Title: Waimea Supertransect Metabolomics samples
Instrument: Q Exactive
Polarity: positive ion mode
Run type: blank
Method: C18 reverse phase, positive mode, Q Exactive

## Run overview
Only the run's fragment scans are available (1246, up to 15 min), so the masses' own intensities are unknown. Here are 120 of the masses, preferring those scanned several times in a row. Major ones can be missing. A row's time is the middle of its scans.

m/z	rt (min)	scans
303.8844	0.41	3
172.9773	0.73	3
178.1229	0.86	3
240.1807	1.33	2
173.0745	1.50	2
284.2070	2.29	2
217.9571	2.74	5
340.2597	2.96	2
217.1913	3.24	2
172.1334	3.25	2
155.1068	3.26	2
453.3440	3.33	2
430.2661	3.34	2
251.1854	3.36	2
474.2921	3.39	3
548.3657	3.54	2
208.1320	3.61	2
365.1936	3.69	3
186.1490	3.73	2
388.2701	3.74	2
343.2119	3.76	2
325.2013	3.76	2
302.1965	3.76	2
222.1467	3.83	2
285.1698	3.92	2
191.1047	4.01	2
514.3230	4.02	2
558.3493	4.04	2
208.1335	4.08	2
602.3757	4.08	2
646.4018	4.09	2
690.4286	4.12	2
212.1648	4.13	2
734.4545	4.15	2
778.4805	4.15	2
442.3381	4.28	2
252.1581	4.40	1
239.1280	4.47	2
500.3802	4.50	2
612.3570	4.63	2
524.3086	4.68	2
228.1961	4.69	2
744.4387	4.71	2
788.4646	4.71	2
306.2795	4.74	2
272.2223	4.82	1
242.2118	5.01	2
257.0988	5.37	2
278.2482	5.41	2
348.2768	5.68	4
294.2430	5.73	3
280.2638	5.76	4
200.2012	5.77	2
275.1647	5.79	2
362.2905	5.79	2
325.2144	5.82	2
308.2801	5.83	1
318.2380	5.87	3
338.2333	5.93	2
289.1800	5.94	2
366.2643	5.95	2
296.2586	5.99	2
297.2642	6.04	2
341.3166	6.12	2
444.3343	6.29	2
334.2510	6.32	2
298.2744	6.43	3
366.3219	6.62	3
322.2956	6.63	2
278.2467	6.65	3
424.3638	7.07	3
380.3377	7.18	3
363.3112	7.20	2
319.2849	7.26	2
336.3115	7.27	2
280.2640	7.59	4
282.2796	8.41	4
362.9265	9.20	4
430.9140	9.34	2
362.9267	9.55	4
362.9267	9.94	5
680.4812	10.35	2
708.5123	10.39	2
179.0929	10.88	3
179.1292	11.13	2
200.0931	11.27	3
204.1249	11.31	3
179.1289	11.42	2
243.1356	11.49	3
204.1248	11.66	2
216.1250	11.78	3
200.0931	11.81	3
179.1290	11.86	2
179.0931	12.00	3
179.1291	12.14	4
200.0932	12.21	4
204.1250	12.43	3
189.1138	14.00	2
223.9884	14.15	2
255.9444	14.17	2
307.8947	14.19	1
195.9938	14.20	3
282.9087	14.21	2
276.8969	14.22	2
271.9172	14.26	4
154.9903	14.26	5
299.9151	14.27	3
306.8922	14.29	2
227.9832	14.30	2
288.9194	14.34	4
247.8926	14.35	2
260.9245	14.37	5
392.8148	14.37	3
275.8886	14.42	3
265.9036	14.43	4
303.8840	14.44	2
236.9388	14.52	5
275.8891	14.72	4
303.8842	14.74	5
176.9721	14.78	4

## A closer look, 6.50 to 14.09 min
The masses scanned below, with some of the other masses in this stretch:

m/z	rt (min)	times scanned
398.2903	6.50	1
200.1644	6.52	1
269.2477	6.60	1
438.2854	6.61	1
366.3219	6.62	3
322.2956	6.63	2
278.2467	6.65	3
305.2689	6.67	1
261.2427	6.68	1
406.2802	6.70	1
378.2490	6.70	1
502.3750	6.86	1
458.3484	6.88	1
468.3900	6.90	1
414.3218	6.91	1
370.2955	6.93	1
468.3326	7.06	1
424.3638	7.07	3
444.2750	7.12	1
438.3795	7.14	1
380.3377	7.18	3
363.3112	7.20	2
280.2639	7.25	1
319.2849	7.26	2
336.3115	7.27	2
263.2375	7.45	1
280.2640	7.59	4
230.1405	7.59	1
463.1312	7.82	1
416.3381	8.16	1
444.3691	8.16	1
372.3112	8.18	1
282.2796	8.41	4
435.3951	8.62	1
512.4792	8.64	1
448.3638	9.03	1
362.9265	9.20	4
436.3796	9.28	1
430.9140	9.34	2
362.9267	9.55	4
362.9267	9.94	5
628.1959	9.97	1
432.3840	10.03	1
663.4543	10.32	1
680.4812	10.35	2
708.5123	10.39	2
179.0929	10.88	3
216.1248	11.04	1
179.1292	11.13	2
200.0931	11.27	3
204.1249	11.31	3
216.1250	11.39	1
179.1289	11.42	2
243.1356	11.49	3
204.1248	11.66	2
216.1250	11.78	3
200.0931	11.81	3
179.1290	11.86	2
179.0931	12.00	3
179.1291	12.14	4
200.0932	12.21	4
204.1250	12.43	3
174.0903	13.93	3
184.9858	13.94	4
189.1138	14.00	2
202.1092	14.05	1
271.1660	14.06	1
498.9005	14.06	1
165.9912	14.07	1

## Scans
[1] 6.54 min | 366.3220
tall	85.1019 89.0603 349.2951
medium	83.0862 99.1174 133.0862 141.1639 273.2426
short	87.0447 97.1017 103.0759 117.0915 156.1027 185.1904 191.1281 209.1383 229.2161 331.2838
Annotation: Likely formula C19H40O5 ([M+NH4]+, ion C19H44NO5+). Likely class: Organooxygen compounds.
Peak assignments: 83.0862: C6H11+; 85.1019: C6H13+; 87.0447: C4H7O2+; 97.1017: C7H13+; 99.1174: C7H15+; 103.0759: C5H11O2+; 117.0915: C6H13O2+; 141.1639: C10H21+; 185.1904: C12H25O+; 191.1281: C9H19O4+; 209.1383: C9H21O5+ (C10H23N lost); 273.2426: C16H33O3+; 349.2951: C19H41O5+ (NH3 lost)

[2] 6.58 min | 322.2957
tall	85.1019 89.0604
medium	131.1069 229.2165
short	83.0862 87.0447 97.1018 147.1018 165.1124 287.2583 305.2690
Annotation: Likely formula C17H36O4 ([M+NH4]+, ion C17H40NO4+). Likely class: Organooxygen compounds.
Peak assignments: 83.0862: C6H11+; 85.1019: C6H13+; 87.0447: C4H7O2+; 131.1069: C7H15O2+; 147.1018: C7H15O3+; 229.2165: C14H29O2+; 287.2583: C17H35O3+ (H2O + NH3 lost); 305.2690: C17H37O4+ (NH3 lost)
Ranked candidates for C17H36O4 [M+NH4]+: CCCCCCCCCCOCCOCCOCC(C)O (in silico) (16%); something else (84%)

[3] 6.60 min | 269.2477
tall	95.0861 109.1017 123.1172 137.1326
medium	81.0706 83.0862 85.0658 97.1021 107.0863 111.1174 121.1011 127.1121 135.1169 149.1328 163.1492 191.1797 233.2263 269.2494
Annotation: Likely formula C17H32O2 ([M+H]+, ion C17H33O2+).
Peak assignments: 81.0706: C6H9+ (C11H24O2 lost); 83.0862: C6H11+ (C11H22O2 lost); 85.0658: C5H9O+ (C12H24O lost); 95.0861: C7H11+ (C10H22O2 lost); 97.1021: C7H13+ (C10H20O2 lost); 107.0863: C8H11+; 109.1017: C8H13+ (C9H20O2 lost); 111.1174: C8H15+ (C9H18O2 lost); 121.1011: C9H13+; 123.1172: C9H15+ (C8H18O2 lost); 127.1121: C8H15O+ (C9H18O lost); 135.1169: C10H15+; 137.1326: C10H17+ (C7H16O2 lost); 191.1797: C14H23+; 269.2494: C17H33O2+ (precursor)

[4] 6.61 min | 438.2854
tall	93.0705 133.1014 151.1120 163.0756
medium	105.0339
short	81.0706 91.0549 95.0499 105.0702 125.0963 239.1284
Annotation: Ion formula C24H40NO6+; adduct and structure open.
Peak assignments: 91.0549: C7H7+; 93.0705: C7H9+; 105.0339: C7H5O+; 105.0702: C8H9+; 133.1014: C10H13+; 151.1120: C10H15O+; 163.0756: C10H11O2+

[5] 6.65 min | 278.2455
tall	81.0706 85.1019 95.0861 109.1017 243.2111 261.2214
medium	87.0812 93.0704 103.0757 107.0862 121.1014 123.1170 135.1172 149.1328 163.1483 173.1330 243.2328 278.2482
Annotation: Best ion formula, uncertain: C18H32NO+.
Peak assignments: 81.0706: C6H9+ (C12H23NO lost); 85.1019: C6H13+ (C12H19NO lost); 87.0812: C5H11O+ (C13H21N lost); 93.0704: C7H9+ (C11H23NO lost); 95.0861: C7H11+ (C11H21NO lost); 107.0862: C8H11+ (C10H21NO lost); 109.1017: C8H13+ (C10H19NO lost); 121.1014: C9H13+ (C9H19NO lost); 123.1170: C9H15+ (C9H17NO lost); 135.1172: C10H15+ (C8H17NO lost); 149.1328: C11H17+ (C7H15NO lost); 163.1483: C12H19+ (C6H13NO lost); 243.2111: C18H27+ (H2O + NH3 lost); 278.2482: C18H32NO+ (precursor)

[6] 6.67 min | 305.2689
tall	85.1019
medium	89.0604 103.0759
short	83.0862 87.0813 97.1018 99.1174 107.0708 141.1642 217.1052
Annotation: Comes out with scan 2, and the two masses fit one molecule, C17H36O4, as [M+NH4]+ there and [M+H]+ here. The ion is then C17H37O4+.
Peak assignments: 83.0862: C6H11+; 85.1019: C6H13+; 87.0813: C5H11O+; 99.1174: C7H15+; 103.0759: C5H11O2+; 107.0708: C4H11O3+ (C13H26O lost)
Ranked candidates for C17H36O4 [M+H]+: 2-[2-(2-undecoxyethoxy)ethoxy]ethanol, CCCCCCCCCCCOCCOCCOCCO (7%); CCCCCCCCCCOCCOCC(C)OCCO (in silico) (4%); something else (89%)

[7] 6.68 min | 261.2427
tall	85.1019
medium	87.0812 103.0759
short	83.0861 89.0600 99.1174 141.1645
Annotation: Likely formula C15H32O3 ([M+H]+, ion C15H33O3+).
Peak assignments: 85.1019: C6H13+ (C9H20O3 lost); 87.0812: C5H11O+ (C10H22O2 lost); 99.1174: C7H15+ (C8H18O3 lost); 103.0759: C5H11O2+ (C10H22O lost)
Ranked candidates for C15H32O3 [M+H]+: CCCCCCCCCCOCCOCC(C)O (in silico) (12%); something else (88%)

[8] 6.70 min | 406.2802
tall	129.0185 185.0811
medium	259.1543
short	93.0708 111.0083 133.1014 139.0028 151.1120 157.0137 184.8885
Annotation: Likely formula C20H36O7 ([M+NH4]+, ion C20H40NO7+). Likely class: Carboxylic acids and derivatives.
Peak assignments: 111.0083: C5H3O3+; 129.0185: C5H5O4+; 157.0137: C6H5O5+; 185.0811: C9H13O4+; 259.1543: C13H23O5+ (C7H17NO2 lost)
Ranked candidates for C20H36O7 [M+NH4]+: CCCCCCOC(=O)C(O)(CC(=O)OCCCC)CC(=O)OCCCC (28%); CCCCCCOC(=O)CC(O)(CC(=O)OCCCC)C(=O)OCCCC (in silico) (15%); tributyl 2-ethoxypropane-1,2,3-tricarboxylate, CCCCOC(=O)CC(CC(=O)OCCCC)(OCC)C(=O)OCCCC (4%); something else (53%)

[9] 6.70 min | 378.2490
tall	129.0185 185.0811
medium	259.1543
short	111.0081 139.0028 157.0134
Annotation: [M+NH4]+, C18H32O7, CCCCOC(=O)CC(O)(CC(=O)OCCCC)C(=O)OCCCC, Tributyl citrate [level 2]. (Organic acids and derivatives / Carboxylic acids and derivatives).
Peak assignments: 111.0081: C5H3O3+; 129.0185: C5H5O4+; 157.0134: C6H5O5+; 185.0811: C9H13O4+; 259.1543: C13H23O5+ (C5H13NO2 lost)

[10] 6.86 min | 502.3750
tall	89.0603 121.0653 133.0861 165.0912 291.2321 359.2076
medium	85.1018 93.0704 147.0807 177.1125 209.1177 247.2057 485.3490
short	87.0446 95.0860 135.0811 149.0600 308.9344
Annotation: Likely formula C27H48O7 ([M+NH4]+, ion C27H52NO7+). Likely class: Benzene and substituted derivatives.
Peak assignments: 85.1018: C6H13+; 87.0446: C4H7O2+; 93.0704: C7H9+; 95.0860: C7H11+; 121.0653: C8H9O+; 135.0811: C9H11O+; 147.0807: C10H11O+; 149.0600: C9H9O2+; 165.0912: C10H13O2+; 209.1177: C12H17O3+; 359.2076: C18H31O7+ (C9H21N lost); 485.3490: C27H49O7+ (NH3 lost)
Ranked candidates for C27H48O7 [M+NH4]+: CCCCCCC(C)(C)c1ccc(OCCOCCOCCOCCOCCOCCO)cc1 (21%); CCCCCCCCCc1ccc(OCCOCCOCCOCCOCCOCCO)cc1 (14%); something else (65%)

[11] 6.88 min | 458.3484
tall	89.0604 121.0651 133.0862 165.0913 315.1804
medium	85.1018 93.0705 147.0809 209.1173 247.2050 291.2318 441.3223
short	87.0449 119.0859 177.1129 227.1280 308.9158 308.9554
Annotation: Likely formula C25H44O6 ([M+NH4]+, ion C25H48NO6+). Likely class: Benzene and substituted derivatives.
Peak assignments: 85.1018: C6H13+; 87.0449: C4H7O2+; 93.0705: C7H9+; 119.0859: C9H11+; 121.0651: C8H9O+; 147.0809: C10H11O+; 165.0913: C10H13O2+; 209.1173: C12H17O3+; 227.1280: C12H19O4+; 315.1804: C16H27O6+ (C9H21N lost); 441.3223: C25H45O6+ (NH3 lost)
Ranked candidates for C25H44O6 [M+NH4]+: CCCCCCC(C)(C)c1ccc(OCCOCCOCCOCCOCCO)cc1 (28%); CCCCCCCCCc1ccc(OCCOCCOCCOCCOCCO)cc1 (14%); something else (58%)

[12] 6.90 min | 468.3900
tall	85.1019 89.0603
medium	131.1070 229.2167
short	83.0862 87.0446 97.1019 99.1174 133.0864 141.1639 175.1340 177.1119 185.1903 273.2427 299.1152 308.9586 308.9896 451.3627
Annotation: Likely formula C24H50O7 ([M+NH4]+, ion C24H54NO7+). Likely class: Organooxygen compounds.
Peak assignments: 83.0862: C6H11+; 85.1019: C6H13+; 87.0446: C4H7O2+; 99.1174: C7H15+; 131.1070: C7H15O2+; 141.1639: C10H21+; 185.1903: C12H25O+; 229.2167: C14H29O2+

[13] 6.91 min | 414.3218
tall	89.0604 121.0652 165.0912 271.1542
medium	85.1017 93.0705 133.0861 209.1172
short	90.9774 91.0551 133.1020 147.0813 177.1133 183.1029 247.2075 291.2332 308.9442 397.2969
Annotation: Likely formula C23H40O5 ([M+NH4]+, ion C23H44NO5+).
Peak assignments: 85.1017: C6H13+; 91.0551: C7H7+; 93.0705: C7H9+; 121.0652: C8H9O+; 147.0813: C10H11O+; 165.0912: C10H13O2+; 209.1172: C12H17O3+; 271.1542: C14H23O5+ (C9H21N lost); 397.2969: C23H41O5+ (NH3 lost)

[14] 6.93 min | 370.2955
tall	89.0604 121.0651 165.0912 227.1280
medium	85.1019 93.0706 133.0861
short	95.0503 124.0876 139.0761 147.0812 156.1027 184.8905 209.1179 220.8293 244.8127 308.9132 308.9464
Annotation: Likely formula C21H36O4 ([M+NH4]+, ion C21H40NO4+). Likely class: Phenol ethers.
Peak assignments: 85.1019: C6H13+; 93.0706: C7H9+; 95.0503: C6H7O+; 121.0651: C8H9O+; 139.0761: C8H11O2+; 165.0912: C10H13O2+; 227.1280: C12H19O4+ (C9H21N lost)
Ranked candidates for C21H36O4 [M+NH4]+: CCCCCCC(C)(C)c1ccc(OCCOCCOCCO)cc1 (29%); something else (71%)

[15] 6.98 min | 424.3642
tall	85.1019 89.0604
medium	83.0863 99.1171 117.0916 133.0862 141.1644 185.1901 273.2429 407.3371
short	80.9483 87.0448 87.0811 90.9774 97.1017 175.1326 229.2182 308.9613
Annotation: Likely Laureth-5, CCCCCCCCCCCCOCCOCCOCCOCCOCCO or a close isomer (C22H46O6, [M+NH4]+). Likely class: Organooxygen compounds.
Peak assignments: 83.0863: C6H11+; 85.1019: C6H13+; 87.0448: C4H7O2+; 87.0811: C5H11O+; 97.1017: C7H13+; 99.1171: C7H15+; 117.0916: C6H13O2+; 141.1644: C10H21+; 185.1901: C12H25O+; 407.3371: C22H47O6+ (NH3 lost)

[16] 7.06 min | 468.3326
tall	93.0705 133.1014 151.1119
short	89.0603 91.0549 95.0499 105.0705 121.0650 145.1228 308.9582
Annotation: Best ion formula, uncertain: C26H46NO6+.
Peak assignments: 91.0549: C7H7+; 93.0705: C7H9+; 105.0705: C8H9+; 133.1014: C10H13+; 151.1119: C10H15O+

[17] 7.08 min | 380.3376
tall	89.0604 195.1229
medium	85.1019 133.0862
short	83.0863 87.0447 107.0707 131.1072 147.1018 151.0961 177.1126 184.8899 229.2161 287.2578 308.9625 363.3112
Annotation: Likely 3,6,9,12-Tetraoxatetracosan-1-ol, CCCCCCCCCCCCOCCOCCOCCOCCO or a close isomer (C20H42O5, [M+NH4]+). Likely class: Organooxygen compounds.
Peak assignments: 85.1019: C6H13+; 87.0447: C4H7O2+; 107.0707: C4H11O3+; 131.1072: C7H15O2+; 195.1229: C8H19O5+ (C12H27N lost); 363.3112: C20H43O5+ (NH3 lost)
Ranked candidates for C20H42O5 [M+NH4]+: 3,6,9,12-Tetraoxatetracosan-1-ol, CCCCCCCCCCCCOCCOCCOCCOCCO (29%); CCCCCCCCCCOCCOCCOCC(C)OCC(C)O (in silico) (7%); something else (64%)

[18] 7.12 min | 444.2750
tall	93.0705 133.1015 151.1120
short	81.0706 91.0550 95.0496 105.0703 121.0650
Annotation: Ion formula C26H38NO5+; adduct and structure open.
Peak assignments: 91.0550: C7H7+; 93.0705: C7H9+; 105.0703: C8H9+; 121.0650: C8H9O+; 133.1015: C10H13+; 151.1120: C10H15O+

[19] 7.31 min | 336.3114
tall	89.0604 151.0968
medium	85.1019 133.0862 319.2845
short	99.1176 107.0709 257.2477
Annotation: Likely Triethylene Glycol Monododecyl Ether, CCCCCCCCCCCCOCCOCCOCCO or a close isomer (C18H38O4, [M+NH4]+). Likely class: Organooxygen compounds.
Peak assignments: 85.1019: C6H13+; 107.0709: C4H11O3+; 151.0968: C6H15O4+ (C12H27N lost); 319.2845: C18H39O4+ (NH3 lost)

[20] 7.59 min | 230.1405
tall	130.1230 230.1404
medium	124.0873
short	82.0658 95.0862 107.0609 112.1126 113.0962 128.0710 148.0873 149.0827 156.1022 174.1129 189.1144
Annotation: Best ion formula, uncertain: C12H16N5+. This spectrum alone may not be enough to confirm it.

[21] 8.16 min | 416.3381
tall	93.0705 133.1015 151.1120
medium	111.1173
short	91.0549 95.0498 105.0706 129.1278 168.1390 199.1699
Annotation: Precursor ion composition C23H46NO5+; no structure assigned.
Peak assignments: 91.0549: C7H7+; 93.0705: C7H9+; 111.1173: C8H15+; 129.1278: C8H17O+; 133.1015: C10H13+; 151.1120: C10H15O+; 199.1699: C12H23O2+

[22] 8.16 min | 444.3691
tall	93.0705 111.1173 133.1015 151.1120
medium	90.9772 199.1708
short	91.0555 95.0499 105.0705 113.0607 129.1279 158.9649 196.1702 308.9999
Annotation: The ion is best explained as C25H50NO5+.
Peak assignments: 93.0705: C7H9+; 95.0499: C6H7O+; 105.0705: C8H9+; 111.1173: C8H15+; 113.0607: C6H9O2+; 129.1279: C8H17O+; 133.1015: C10H13+; 151.1120: C10H15O+; 196.1702: C12H22NO+; 199.1708: C12H23O2+

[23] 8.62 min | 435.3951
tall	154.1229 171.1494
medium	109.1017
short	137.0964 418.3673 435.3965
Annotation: Ion formula C27H51N2O2+; adduct and structure open.
Peak assignments: 109.1017: C8H13+; 154.1229: C9H16NO+; 171.1494: C9H19N2O+; 435.3965: C27H51N2O2+ (precursor)

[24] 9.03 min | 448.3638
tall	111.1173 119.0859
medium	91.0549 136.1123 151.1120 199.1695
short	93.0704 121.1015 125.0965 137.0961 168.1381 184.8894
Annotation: Ranked ion formulas (unconfirmed): C24H50NO6+, score 0.83. If right, neutral C24H46O6, [M+NH4]+. Assuming C24H50NO6+: assigned product ions: 199.1695 C12H23O2+, 168.1381 C10H18NO+, 151.1120 C10H15O+, 119.0859 C9H11+, 111.1173 C8H15+, 91.0549 C7H7+. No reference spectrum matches.

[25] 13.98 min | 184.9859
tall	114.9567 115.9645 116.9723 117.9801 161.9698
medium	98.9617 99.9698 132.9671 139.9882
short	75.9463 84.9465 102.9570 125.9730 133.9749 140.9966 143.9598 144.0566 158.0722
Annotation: Likely inorganic or metal-containing ion.

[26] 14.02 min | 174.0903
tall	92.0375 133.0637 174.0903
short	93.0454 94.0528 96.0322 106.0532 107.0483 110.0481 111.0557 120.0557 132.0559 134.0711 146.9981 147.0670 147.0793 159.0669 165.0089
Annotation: Precursor loses HCN to 147.0793. Fragments with one fitting formula: 132.0559 C7H6N3+. Formula: undetermined. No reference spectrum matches.

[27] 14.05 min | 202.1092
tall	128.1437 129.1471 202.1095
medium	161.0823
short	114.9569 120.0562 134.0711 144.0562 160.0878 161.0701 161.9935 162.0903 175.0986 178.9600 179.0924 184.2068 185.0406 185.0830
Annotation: Ion formula C10H12N5+; adduct and structure open. A better scan would help confirm this.

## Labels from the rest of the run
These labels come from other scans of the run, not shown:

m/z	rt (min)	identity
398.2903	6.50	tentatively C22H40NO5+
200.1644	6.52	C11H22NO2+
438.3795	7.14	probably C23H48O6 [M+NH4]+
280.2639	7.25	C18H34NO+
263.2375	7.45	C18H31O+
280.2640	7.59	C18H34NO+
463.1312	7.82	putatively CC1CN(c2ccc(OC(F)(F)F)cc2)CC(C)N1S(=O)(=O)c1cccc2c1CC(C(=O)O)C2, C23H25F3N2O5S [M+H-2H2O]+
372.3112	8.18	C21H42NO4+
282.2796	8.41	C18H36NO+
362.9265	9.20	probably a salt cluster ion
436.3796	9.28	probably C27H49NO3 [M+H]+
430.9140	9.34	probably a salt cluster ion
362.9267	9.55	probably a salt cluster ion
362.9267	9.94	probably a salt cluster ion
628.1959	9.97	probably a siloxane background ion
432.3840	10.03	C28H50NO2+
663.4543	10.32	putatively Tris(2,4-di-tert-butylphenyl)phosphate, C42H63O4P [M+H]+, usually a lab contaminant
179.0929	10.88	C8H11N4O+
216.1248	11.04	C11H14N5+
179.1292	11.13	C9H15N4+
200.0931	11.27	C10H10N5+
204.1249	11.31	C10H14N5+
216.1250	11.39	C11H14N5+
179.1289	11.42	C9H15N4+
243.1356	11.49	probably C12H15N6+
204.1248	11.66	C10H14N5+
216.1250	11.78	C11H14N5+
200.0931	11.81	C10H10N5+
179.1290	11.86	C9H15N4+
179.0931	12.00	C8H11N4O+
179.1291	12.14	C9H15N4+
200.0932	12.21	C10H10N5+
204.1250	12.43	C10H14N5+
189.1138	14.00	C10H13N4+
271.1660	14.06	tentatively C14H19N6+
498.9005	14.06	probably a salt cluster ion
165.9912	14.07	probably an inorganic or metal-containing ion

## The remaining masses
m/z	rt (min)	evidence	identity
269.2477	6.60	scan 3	probably C17H32O2 [M+H]+
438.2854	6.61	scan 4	C24H40NO6+
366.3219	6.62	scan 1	probably C19H40O5 [M+NH4]+
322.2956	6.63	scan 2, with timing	probably [M+NH4]+ of the molecule that gives 305.2689 (C17H36O4)
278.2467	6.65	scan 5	tentatively C18H32NO+
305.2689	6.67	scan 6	probably C17H36O4 [M+H]+
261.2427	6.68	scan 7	probably C15H32O3 [M+H]+
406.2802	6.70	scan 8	probably C20H36O7 [M+NH4]+
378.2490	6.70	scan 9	putatively Tributyl citrate, C18H32O7 [M+NH4]+, usually a lab contaminant
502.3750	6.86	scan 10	probably C27H48O7 [M+NH4]+
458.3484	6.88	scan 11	probably C25H44O6 [M+NH4]+
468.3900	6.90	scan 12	probably C24H50O7 [M+NH4]+
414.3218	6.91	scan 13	probably C23H40O5 [M+NH4]+
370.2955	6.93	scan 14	probably C21H36O4 [M+NH4]+
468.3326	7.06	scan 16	tentatively C26H46NO6+
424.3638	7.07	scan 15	likely Laureth-5 or an isomer, C22H46O6 [M+NH4]+, usually a lab contaminant
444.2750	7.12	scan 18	C26H38NO5+
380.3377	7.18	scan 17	likely 3,6,9,12-Tetraoxatetracosan-1-ol or an isomer, C20H42O5 [M+NH4]+, usually a lab contaminant
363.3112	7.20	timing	probably [M+H]+ of the molecule that gives 380.3377 (likely 3,6,9,12-Tetraoxatetracosan-1-ol or an isomer), usually a lab contaminant
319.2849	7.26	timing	probably [M+H]+ of the molecule that gives 336.3115 (likely Triethylene Glycol Monododecyl Ether or an isomer), usually a lab contaminant
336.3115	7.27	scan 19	likely Triethylene Glycol Monododecyl Ether or an isomer, C18H38O4 [M+NH4]+, usually a lab contaminant
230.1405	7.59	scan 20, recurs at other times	tentatively C12H16N5+ (perhaps background, or a peak's tail)
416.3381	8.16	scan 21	C23H46NO5+
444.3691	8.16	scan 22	C25H50NO5+
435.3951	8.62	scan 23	C27H51N2O2+
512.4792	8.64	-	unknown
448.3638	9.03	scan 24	unknown
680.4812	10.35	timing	probably [M+NH4]+ of the molecule that gives 663.4543 (putatively Tris(2,4-di-tert-butylphenyl)phosphate), usually a lab contaminant
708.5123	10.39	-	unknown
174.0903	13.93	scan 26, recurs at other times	unknown (perhaps background, or a peak's tail)
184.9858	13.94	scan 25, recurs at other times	probably an inorganic or metal-containing ion (perhaps background, or a peak's tail)
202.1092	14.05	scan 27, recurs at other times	probably C10H12N5+ (perhaps background, or a peak's tail)

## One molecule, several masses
- At 6.67 min, 2 masses probably come from one molecule, C17H36O4: 305.2689 [M+H]+ and 322.2956 [M+NH4]+.
- At 7.18 min, 2 masses probably come from one molecule, likely 3,6,9,12-Tetraoxatetracosan-1-ol or an isomer (C20H42O5), usually a lab contaminant: 380.3377 [M+NH4]+ and 363.3112 [M+H]+.
- At 7.27 min, 2 masses probably come from one molecule, likely Triethylene Glycol Monododecyl Ether or an isomer (C18H38O4), usually a lab contaminant: 336.3115 [M+NH4]+ and 319.2849 [M+H]+.
- At 10.32 min, 2 masses probably come from one molecule, putatively Tris(2,4-di-tert-butylphenyl)phosphate (C42H63O4P), usually a lab contaminant: 663.4543 [M+H]+ and 680.4812 [M+NH4]+.